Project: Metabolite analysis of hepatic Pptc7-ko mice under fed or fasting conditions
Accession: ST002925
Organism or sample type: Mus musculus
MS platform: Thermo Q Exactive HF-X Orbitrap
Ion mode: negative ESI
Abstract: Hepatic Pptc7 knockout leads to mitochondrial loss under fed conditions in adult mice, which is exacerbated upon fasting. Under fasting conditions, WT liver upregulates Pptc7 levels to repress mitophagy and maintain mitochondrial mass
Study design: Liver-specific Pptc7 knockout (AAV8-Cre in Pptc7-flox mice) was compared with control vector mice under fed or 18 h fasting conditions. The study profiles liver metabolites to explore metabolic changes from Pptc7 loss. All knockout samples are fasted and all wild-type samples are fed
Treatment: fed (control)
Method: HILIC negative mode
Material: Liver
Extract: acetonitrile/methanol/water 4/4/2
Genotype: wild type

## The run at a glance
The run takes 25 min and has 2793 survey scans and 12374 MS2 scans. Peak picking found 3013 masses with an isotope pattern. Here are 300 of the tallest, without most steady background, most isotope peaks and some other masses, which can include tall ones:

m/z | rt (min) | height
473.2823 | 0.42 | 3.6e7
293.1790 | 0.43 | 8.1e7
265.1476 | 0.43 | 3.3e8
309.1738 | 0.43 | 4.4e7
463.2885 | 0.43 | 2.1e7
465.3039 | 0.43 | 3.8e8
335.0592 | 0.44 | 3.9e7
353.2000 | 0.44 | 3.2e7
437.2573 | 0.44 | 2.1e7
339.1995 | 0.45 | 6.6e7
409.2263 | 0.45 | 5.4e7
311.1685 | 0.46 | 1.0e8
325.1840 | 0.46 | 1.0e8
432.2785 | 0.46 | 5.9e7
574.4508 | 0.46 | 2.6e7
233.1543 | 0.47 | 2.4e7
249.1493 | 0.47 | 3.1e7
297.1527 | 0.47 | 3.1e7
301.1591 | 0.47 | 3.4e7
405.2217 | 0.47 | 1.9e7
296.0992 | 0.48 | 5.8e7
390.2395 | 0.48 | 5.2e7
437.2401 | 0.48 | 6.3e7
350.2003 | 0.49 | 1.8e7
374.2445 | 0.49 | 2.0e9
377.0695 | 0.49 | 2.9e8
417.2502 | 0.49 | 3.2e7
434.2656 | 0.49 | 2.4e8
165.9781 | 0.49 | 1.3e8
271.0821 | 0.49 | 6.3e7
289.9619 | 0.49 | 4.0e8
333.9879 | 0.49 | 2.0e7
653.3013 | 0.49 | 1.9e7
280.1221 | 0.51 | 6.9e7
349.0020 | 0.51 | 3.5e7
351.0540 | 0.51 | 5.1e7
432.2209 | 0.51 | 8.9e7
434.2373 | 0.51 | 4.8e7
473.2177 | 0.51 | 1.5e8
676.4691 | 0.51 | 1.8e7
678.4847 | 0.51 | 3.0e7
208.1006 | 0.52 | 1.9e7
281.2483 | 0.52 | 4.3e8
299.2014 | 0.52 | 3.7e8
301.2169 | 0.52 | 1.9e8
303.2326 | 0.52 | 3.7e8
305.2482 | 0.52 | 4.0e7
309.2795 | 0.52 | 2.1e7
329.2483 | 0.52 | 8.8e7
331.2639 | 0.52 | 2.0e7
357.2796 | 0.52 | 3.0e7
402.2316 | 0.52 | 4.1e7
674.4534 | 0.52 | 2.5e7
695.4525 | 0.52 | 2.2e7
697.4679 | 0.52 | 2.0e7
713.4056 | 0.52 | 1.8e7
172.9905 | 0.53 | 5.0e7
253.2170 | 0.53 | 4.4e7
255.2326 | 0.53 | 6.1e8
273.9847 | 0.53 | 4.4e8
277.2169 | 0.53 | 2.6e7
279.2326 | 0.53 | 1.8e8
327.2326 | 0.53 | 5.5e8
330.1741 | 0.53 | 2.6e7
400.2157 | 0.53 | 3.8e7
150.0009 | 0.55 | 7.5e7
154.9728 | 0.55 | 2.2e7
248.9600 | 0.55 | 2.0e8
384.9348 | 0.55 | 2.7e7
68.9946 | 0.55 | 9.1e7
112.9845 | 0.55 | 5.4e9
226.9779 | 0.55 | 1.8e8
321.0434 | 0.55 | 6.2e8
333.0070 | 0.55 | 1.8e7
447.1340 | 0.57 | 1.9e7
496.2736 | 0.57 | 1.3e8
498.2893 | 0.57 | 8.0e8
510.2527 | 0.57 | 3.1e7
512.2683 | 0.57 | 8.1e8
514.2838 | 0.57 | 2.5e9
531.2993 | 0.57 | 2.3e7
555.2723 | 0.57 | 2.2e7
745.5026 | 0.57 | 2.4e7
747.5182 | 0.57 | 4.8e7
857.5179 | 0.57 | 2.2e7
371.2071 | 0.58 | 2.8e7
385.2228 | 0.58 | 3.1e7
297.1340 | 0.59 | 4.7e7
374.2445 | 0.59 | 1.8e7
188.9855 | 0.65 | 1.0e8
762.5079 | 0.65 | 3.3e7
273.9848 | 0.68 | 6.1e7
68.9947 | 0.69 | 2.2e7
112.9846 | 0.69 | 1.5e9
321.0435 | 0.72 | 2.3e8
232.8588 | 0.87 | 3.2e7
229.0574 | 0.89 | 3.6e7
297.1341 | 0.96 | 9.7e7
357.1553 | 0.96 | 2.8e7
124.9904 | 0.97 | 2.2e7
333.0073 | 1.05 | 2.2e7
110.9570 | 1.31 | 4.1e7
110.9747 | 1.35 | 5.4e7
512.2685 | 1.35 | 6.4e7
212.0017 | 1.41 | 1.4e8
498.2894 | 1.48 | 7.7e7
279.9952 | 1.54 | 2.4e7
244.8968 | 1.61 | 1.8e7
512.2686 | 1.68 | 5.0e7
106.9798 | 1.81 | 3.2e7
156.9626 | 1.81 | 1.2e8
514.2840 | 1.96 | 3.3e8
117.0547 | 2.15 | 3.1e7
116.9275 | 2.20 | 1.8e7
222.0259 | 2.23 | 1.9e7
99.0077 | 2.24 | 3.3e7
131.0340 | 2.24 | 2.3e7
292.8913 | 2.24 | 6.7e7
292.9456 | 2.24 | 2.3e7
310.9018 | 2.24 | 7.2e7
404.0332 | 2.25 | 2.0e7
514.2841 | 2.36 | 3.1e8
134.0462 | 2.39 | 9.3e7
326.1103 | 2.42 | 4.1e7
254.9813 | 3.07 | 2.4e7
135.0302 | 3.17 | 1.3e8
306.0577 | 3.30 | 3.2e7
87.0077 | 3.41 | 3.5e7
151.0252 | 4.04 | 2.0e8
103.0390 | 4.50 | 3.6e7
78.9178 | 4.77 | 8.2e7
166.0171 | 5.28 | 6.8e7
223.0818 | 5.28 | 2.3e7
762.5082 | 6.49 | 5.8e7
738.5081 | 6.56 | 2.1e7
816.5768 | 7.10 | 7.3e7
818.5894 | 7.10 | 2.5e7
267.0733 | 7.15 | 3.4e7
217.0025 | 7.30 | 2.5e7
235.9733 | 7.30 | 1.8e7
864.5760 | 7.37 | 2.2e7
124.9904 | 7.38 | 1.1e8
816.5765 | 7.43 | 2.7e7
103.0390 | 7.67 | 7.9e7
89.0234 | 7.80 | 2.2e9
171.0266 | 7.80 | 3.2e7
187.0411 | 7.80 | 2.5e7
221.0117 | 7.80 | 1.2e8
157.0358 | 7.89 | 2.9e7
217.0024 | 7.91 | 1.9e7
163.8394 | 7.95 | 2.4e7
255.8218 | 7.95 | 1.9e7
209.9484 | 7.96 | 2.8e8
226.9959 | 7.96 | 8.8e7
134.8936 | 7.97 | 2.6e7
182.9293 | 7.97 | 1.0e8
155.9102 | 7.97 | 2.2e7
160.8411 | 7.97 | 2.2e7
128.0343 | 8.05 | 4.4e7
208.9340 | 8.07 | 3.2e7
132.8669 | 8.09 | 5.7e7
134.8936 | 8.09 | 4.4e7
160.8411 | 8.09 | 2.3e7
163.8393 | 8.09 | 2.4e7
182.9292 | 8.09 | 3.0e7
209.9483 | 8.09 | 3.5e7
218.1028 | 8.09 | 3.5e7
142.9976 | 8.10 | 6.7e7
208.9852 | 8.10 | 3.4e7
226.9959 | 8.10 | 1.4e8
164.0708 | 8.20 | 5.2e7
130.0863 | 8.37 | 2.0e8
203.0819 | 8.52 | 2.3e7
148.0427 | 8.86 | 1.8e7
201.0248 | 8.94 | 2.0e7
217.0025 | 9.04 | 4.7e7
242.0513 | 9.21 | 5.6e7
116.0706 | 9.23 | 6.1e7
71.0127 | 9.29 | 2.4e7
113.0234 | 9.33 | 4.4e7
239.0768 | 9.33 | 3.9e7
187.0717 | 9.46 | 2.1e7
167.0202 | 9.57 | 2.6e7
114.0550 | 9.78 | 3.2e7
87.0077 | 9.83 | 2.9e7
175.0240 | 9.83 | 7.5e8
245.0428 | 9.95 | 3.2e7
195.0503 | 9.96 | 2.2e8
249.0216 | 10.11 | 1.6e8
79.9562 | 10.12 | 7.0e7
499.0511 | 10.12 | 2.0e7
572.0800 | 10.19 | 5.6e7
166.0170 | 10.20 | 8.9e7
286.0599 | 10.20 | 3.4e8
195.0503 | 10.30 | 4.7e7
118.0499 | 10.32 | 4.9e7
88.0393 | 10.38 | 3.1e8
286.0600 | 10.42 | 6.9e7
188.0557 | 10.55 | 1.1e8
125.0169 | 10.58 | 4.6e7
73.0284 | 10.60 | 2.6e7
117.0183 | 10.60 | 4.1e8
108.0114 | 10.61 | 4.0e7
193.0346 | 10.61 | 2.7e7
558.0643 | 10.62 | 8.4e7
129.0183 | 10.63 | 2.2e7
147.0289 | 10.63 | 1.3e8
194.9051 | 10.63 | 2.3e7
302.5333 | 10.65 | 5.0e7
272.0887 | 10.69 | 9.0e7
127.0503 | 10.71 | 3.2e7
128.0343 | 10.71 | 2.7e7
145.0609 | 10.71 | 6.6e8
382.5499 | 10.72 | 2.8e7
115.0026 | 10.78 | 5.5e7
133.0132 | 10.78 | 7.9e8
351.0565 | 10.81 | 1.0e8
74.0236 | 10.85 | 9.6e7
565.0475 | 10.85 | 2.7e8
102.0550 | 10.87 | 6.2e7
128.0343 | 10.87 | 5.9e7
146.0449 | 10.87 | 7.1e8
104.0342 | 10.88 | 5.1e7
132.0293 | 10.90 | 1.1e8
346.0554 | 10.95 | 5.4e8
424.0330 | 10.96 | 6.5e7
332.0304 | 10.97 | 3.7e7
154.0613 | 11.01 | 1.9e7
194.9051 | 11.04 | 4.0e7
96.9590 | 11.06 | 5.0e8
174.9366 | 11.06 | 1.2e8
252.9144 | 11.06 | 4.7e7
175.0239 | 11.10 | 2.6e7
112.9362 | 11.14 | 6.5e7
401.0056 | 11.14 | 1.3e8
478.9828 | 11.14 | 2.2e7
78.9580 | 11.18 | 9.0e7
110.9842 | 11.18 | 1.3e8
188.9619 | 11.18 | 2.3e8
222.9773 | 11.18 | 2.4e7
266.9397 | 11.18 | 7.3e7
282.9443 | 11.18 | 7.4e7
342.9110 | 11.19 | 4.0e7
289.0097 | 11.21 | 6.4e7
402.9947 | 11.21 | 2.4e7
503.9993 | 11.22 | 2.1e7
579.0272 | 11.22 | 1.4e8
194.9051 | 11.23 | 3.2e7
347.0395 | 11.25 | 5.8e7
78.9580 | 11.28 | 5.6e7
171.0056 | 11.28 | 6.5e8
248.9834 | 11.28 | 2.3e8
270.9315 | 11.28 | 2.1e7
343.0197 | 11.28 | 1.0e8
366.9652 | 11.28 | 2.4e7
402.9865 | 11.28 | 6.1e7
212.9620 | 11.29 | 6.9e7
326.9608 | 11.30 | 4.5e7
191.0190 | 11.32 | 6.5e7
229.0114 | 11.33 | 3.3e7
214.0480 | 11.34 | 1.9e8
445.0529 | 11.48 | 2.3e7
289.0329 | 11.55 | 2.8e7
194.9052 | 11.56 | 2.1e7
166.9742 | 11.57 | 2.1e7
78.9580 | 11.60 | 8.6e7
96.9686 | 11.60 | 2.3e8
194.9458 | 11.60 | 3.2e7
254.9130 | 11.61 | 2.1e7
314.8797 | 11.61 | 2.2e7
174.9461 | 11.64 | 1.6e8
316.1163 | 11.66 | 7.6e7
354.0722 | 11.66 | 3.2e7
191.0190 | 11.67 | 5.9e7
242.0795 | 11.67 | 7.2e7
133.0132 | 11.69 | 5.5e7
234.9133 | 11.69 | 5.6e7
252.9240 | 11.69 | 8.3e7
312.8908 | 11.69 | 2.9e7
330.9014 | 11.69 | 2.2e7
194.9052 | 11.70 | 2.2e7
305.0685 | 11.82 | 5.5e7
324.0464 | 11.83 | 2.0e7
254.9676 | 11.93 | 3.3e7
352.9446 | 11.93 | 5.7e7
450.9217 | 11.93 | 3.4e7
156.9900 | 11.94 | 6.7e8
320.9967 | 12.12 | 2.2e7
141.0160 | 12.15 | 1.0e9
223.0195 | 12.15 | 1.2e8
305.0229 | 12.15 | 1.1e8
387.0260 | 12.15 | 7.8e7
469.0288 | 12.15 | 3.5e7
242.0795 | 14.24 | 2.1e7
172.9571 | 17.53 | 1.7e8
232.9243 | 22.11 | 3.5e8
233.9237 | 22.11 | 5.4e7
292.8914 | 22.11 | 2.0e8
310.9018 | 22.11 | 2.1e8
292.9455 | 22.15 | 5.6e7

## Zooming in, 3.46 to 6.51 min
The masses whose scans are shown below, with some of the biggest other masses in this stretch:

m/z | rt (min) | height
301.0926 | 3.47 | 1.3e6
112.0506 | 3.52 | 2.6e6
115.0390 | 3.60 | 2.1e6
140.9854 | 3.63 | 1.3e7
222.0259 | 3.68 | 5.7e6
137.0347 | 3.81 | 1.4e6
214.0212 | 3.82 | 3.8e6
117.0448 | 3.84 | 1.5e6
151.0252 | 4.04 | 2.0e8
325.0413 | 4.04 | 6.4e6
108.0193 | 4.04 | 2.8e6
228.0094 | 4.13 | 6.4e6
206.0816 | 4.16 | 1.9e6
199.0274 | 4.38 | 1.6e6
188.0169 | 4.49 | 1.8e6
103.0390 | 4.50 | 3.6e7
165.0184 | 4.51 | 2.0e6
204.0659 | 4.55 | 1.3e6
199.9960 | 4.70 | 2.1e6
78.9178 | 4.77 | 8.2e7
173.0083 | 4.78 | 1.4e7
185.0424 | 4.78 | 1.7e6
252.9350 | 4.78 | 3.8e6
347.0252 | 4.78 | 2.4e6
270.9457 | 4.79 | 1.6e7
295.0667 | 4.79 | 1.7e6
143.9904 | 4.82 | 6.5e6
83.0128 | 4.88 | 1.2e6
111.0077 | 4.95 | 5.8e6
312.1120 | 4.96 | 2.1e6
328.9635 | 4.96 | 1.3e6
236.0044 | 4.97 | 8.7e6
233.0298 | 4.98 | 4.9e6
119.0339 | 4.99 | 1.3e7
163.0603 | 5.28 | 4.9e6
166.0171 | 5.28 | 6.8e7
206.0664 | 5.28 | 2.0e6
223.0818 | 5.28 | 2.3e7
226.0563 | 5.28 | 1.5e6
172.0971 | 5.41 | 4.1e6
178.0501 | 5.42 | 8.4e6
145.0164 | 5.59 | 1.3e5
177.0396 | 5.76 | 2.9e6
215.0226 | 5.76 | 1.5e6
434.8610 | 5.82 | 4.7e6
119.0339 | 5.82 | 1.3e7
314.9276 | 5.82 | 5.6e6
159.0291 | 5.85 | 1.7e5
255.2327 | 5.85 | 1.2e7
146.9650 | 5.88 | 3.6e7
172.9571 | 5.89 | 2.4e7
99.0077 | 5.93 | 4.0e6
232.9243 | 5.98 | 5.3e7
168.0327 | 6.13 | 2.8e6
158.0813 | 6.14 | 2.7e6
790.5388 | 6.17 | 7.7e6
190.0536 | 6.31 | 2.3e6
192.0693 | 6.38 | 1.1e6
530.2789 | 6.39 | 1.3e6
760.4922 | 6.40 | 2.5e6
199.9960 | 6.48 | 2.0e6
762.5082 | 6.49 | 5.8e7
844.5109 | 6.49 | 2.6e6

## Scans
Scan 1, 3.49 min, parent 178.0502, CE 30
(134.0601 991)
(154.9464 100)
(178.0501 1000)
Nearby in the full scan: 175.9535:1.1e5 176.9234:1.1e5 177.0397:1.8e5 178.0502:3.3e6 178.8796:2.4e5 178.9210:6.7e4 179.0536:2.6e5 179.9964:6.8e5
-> [M-H]- of C9H9NO3; a weak lead is Hippuric acid, O=C(O)CNC(=O)c1ccccc1 or something close to it. Class: Benzene and substituted derivatives.
Possible structures for C9H9NO3 [M-H]- (probability):
- Hippuric acid, O=C(O)CNC(=O)c1ccccc1, p=0.29
- not listed, p=0.71
Assigned peaks:
- 178.0501 = C9H8NO3- (precursor)
- 134.0601 = C8H8NO- loss of CO2

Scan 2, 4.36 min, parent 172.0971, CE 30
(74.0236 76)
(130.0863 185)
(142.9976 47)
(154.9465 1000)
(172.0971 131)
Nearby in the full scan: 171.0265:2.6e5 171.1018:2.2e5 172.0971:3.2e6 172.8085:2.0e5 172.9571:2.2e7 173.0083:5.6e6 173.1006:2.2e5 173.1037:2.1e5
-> C8H14NO3-; most likely C8H15NO3 as [M-H]-. No structure assigned. Some main peaks are unassigned, so the spectrum may be mixed.

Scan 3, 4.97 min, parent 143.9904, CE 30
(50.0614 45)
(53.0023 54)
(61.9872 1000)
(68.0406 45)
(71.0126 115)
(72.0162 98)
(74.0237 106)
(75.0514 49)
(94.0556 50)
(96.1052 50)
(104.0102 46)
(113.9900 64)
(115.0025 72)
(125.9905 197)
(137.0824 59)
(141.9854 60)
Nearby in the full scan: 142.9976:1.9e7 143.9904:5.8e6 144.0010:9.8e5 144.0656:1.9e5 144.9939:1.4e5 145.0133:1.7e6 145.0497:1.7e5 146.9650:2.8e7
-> No annotation.

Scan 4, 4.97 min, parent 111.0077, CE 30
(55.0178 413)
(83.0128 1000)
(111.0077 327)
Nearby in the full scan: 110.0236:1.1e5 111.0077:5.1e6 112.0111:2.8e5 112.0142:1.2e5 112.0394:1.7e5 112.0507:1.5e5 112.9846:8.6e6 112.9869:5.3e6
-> Mass differences fit CO to 83.0128.

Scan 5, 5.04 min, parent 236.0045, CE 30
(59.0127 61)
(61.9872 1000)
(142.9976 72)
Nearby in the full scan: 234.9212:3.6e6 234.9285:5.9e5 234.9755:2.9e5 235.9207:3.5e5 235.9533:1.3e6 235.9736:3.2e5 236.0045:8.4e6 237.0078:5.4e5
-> Ranked ion formulas (unconfirmed): C6H6NO9- 0.68; C7H10NO4S2- 0.31. If C6H6NO9-: peaks explained: 142.9976 C5H3O5-, 59.0127 C2H3O2-.

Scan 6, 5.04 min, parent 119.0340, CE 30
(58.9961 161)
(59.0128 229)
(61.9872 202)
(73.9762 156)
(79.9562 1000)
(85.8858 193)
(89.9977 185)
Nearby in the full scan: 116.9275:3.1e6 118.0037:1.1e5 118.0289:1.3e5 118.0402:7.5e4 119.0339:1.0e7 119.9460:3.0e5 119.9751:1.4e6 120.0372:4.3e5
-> Tentative composition C4H7O4-. A better scan would help confirm this.

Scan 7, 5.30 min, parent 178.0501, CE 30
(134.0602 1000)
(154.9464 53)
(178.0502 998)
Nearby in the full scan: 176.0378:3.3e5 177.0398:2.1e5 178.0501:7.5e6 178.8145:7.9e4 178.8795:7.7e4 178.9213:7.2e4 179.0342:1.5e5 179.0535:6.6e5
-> Tentatively Hippuric acid, O=C(O)CNC(=O)c1ccccc1 (C9H9NO3, [M-H]-).
Possible structures for C9H9NO3 [M-H]- (probability):
- Hippuric acid, O=C(O)CNC(=O)c1ccccc1, p=0.69
- not listed, p=0.31
Assigned peaks:
- 178.0502 = C9H8NO3- (precursor)
- 134.0602 = C8H8NO- loss of CO2

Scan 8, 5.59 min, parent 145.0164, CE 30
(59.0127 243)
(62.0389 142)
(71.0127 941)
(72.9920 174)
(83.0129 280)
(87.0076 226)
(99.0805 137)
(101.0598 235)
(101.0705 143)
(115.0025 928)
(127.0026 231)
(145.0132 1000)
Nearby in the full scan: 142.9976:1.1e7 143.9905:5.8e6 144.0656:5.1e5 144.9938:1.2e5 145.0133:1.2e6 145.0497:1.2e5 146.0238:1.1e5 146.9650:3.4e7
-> C5H5O5-; most likely C5H6O5 as [M-H]-. No structure assigned. The spectrum may be mixed.
Assigned peaks:
- 145.0132 = C5H5O5- (precursor)
- 127.0026 = C5H3O4- loss of H2O
- 115.0025 = C4H3O4- loss of CH2O
- 87.0076 = C3H3O3- loss of C2H2O2
- 83.0129 = C4H3O2- loss of CH2O3
- 72.9920 = C2HO3- loss of C3H4O2
- 71.0127 = C3H3O2- loss of C2H2O3
- 59.0127 = C2H3O2- loss of C3H2O3

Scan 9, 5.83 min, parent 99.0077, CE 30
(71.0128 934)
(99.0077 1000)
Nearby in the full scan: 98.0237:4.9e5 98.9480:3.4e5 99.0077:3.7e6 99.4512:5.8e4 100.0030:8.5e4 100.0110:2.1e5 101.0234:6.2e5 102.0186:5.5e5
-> C4H3O3-; most likely C4H4O3 as [M-H]-. No structure assigned.
Possible structures for C4H4O3 [M-H]- (probability):
- 2-(hydroxymethylidene)propanedial, O=CC(C=O)=CO, p=0.17
- not listed, p=0.83
Assigned peaks:
- 99.0077 = C4H3O3- (precursor)
- 71.0128 = C3H3O2- loss of CO

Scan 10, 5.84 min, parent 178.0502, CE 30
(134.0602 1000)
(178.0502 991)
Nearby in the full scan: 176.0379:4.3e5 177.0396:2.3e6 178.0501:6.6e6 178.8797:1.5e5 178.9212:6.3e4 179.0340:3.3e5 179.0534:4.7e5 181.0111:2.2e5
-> Tentatively Hippuric acid, O=C(O)CNC(=O)c1ccccc1 (C9H9NO3, [M-H]-).
Possible structures for C9H9NO3 [M-H]- (probability):
- Hippuric acid, O=C(O)CNC(=O)c1ccccc1, p=0.69
- not listed, p=0.31
Assigned peaks:
- 178.0502 = C9H8NO3- (precursor)
- 134.0602 = C8H8NO- loss of CO2

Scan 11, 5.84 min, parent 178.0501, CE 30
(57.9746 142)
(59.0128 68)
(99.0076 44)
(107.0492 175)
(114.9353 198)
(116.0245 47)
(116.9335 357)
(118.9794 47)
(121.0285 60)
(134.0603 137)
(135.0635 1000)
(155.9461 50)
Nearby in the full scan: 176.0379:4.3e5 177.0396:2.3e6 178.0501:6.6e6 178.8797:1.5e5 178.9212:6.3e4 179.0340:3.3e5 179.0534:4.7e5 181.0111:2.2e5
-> The ion is C9H8NO3-. A better scan would help confirm this. Some main peaks are unassigned, so the spectrum may be mixed.

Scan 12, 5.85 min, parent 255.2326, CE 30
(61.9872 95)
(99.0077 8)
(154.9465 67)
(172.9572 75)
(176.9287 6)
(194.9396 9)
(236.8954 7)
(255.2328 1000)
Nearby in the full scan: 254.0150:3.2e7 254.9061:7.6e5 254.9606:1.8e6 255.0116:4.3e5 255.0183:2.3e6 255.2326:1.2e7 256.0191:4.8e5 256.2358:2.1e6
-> The ion is C16H31O2-. A better scan would help confirm this.

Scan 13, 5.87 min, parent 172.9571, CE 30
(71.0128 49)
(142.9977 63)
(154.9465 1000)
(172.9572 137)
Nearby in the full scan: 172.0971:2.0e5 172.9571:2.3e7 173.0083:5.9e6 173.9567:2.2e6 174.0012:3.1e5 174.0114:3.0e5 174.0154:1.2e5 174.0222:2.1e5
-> Likely inorganic or metal-containing ion.

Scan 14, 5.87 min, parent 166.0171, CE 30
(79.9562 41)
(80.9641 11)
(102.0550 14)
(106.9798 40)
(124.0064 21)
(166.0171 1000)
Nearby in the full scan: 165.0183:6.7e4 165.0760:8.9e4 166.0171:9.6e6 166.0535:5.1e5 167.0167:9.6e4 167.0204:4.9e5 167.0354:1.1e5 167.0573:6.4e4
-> [M-H]- of C4H9NO4S, probably N-Acetyltaurine, CC(=O)NCCS(=O)(=O)O.
Possible structures for C4H9NO4S [M-H]- (probability):
- N-Acetyltaurine, CC(=O)NCCS(=O)(=O)O, p=0.75
- not listed, p=0.25
Assigned peaks:
- 166.0171 = C4H8NO4S- (precursor)
- 124.0064 = C2H6NO3S- taurine
- 106.9798 = C2H3O3S- loss of C2H5NO
- 102.0550 = C4H8NO2- loss of O2S
- 80.9641 = HO3S- loss of C4H7NO

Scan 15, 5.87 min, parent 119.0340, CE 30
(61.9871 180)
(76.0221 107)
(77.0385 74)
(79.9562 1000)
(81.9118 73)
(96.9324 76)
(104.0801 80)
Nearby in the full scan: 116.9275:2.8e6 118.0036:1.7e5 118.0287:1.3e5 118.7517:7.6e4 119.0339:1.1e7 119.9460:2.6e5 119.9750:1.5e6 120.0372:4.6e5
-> Tentative composition C4H7O4-. A better scan would help confirm this. Some main peaks are unassigned, so the spectrum may be mixed.

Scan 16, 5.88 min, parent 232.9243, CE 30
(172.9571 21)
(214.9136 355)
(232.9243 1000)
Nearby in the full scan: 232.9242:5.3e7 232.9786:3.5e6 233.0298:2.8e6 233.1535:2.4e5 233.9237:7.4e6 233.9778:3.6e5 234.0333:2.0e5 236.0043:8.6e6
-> Likely inorganic or metal-containing ion.

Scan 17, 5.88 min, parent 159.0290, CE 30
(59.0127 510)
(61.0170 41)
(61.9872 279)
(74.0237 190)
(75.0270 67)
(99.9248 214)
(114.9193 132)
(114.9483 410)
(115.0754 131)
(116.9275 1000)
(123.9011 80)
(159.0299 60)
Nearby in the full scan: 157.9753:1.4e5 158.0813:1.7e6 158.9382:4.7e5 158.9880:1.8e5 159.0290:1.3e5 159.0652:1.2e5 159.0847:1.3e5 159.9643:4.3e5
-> The ion is C6H7O5-. Some main peaks are unassigned, so the spectrum may be mixed. The spectrum may be mixed.

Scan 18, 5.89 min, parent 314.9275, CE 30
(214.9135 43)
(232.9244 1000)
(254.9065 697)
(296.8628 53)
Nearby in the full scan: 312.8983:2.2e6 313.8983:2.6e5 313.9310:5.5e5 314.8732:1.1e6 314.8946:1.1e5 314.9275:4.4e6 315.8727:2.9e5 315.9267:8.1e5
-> Likely inorganic or metal-containing ion.

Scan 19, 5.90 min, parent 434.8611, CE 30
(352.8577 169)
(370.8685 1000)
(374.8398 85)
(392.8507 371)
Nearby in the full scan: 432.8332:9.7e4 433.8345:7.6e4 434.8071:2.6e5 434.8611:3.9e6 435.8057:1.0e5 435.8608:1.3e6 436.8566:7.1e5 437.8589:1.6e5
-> Likely inorganic or metal-containing ion.

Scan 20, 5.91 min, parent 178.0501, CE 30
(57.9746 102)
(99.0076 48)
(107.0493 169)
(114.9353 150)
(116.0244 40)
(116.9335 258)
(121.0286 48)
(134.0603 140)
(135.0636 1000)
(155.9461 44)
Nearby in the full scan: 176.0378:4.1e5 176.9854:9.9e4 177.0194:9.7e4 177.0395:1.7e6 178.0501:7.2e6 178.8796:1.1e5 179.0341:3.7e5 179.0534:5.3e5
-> The ion is C9H8NO3-. A better scan would help confirm this. Some main peaks are unassigned, so the spectrum may be mixed.

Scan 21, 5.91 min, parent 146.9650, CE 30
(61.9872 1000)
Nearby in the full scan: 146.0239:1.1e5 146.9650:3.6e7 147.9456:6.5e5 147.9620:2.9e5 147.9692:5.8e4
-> Likely inorganic or metal-containing ion.

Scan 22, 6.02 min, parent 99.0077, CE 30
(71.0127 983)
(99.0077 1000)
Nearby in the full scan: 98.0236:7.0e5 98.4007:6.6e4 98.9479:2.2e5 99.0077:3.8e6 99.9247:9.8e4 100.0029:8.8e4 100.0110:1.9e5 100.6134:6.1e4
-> C4H3O3-; most likely C4H4O3 as [M-H]-. No structure assigned.
Possible structures for C4H4O3 [M-H]- (probability):
- 2-(hydroxymethylidene)propanedial, O=CC(C=O)=CO, p=0.17
- not listed, p=0.83
Assigned peaks:
- 99.0077 = C4H3O3- (precursor)
- 71.0127 = C3H3O2- loss of CO

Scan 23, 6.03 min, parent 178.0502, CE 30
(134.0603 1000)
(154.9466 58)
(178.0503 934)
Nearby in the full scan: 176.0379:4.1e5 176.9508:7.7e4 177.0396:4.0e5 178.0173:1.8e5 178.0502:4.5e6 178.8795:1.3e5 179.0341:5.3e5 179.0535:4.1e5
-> Tentatively Hippuric acid, O=C(O)CNC(=O)c1ccccc1 (C9H9NO3, [M-H]-). A better scan would help confirm this.
Possible structures for C9H9NO3 [M-H]- (probability):
- Hippuric acid, O=C(O)CNC(=O)c1ccccc1, p=0.62
- not listed, p=0.38
Assigned peaks:
- 178.0503 = C9H8NO3- (precursor)
- 134.0603 = C8H8NO- loss of CO2

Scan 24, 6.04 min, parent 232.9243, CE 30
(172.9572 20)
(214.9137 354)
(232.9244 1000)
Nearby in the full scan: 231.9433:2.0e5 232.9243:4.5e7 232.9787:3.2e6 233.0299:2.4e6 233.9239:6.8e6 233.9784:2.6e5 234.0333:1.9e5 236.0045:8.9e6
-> Likely inorganic or metal-containing ion.

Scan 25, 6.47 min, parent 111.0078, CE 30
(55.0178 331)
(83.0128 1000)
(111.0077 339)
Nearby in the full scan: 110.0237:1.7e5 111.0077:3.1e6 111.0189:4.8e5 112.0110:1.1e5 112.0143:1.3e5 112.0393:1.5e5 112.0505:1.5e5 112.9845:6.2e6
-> C5H3O3-; most likely C5H4O3 as [M-H]-. No structure assigned. A better scan would help confirm this.
Possible structures for C5H4O3 [M-H]- (probability):
- 3-hydroxy-2H-pyran-2-one, O=c1occcc1O, p=0.12
- 2-hydroxyfuran-3-carbaldehyde, O=Cc1ccoc1O, p=0.05
- 5-hydroxyfuran-2-carbaldehyde, O=Cc1ccc(O)o1, p=0.05
- 3-hydroxyfuran-2-carbaldehyde, O=Cc1occc1O, p=0.04
- 5-hydroxycyclopent-3-ene-1,2-dione, O=C1C=CC(O)C1=O (in silico), p=0.03
- not listed, p=0.71
Assigned peaks:
- 111.0077 = C5H3O3- (precursor)
- 83.0128 = C4H3O2- loss of CO
- 55.0178 = C3H3O- loss of C2O2

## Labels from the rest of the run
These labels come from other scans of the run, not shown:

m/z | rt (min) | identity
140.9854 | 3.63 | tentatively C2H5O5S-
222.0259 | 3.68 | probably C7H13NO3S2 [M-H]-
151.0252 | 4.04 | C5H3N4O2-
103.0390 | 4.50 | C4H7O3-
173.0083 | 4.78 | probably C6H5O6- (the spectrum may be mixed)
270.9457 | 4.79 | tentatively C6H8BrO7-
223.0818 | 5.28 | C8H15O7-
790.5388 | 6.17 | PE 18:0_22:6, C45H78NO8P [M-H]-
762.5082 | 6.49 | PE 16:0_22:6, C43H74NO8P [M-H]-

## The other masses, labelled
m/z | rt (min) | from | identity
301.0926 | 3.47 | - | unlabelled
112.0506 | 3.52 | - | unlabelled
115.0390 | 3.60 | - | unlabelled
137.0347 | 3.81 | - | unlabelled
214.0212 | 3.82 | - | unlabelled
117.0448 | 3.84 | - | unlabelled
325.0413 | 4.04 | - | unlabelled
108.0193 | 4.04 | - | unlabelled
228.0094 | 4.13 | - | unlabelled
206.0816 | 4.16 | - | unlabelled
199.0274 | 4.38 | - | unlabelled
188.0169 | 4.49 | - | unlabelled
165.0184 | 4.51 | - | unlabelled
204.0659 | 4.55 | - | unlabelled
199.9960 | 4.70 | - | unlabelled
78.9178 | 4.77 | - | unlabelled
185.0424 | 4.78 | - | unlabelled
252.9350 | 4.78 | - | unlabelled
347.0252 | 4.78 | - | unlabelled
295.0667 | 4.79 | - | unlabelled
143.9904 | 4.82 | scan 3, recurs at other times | unlabelled (perhaps background, or a peak's tail)
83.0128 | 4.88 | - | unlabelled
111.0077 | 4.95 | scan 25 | probably C5H4O3 [M-H]-
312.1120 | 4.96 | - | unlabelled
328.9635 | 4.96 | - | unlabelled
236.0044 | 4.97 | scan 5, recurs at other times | unlabelled (perhaps background, or a peak's tail)
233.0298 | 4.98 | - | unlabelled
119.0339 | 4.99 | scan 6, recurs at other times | tentatively C4H7O4- (perhaps background, or a peak's tail)
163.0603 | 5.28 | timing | probably [M-H]- of the molecule that gives 223.0818 (C6H12O5)
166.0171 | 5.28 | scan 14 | likely N-Acetyltaurine, C4H9NO4S [M-H]-
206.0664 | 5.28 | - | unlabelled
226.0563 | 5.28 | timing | probably [M+NO3]- of the molecule that gives 223.0818 (C6H12O5)
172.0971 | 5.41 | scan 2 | probably C8H15NO3 [M-H]- (the spectrum may be mixed)
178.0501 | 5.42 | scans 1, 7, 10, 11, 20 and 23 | tentatively Hippuric acid or an isomer, C9H9NO3 [M-H]-
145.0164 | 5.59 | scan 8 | probably C5H6O5 [M-H]- (the spectrum may be mixed)
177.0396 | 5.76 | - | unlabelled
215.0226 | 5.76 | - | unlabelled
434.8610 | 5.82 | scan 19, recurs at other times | probably an inorganic or metal-containing ion (perhaps background, or a peak's tail)
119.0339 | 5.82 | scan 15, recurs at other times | tentatively C4H7O4- (the spectrum may be mixed) (perhaps background, or a peak's tail)
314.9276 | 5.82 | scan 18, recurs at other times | probably an inorganic or metal-containing ion (perhaps background, or a peak's tail)
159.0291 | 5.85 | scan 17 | probably C6H7O5- (the spectrum may be mixed)
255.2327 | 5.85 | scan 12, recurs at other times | probably C16H31O2- (perhaps background, or a peak's tail)
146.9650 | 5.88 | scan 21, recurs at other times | probably an inorganic or metal-containing ion (perhaps background, or a peak's tail)
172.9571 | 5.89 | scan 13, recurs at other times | probably an inorganic or metal-containing ion (perhaps background, or a peak's tail)
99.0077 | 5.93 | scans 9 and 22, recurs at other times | probably C4H4O3 [M-H]- (perhaps background, or a peak's tail)
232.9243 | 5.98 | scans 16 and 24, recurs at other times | probably an inorganic or metal-containing ion (perhaps background, or a peak's tail)
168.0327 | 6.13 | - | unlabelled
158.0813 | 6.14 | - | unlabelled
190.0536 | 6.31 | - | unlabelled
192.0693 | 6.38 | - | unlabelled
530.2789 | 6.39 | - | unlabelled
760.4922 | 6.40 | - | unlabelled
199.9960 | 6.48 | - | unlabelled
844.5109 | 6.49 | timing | probably [M-H+CH3COONa]- of the molecule that gives 762.5082 (PE 16:0_22:6)

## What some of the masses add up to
- At 5.28 min, 3 masses probably come from one molecule, C6H12O5: 223.0818 [M+CH3COO]-, 163.0603 [M-H]- and 226.0563 [M+NO3]-.
- At 6.49 min, 2 masses probably come from one molecule, PE 16:0_22:6 (C43H74NO8P): 762.5082 [M-H]- and 844.5109 [M-H+CH3COONa]-.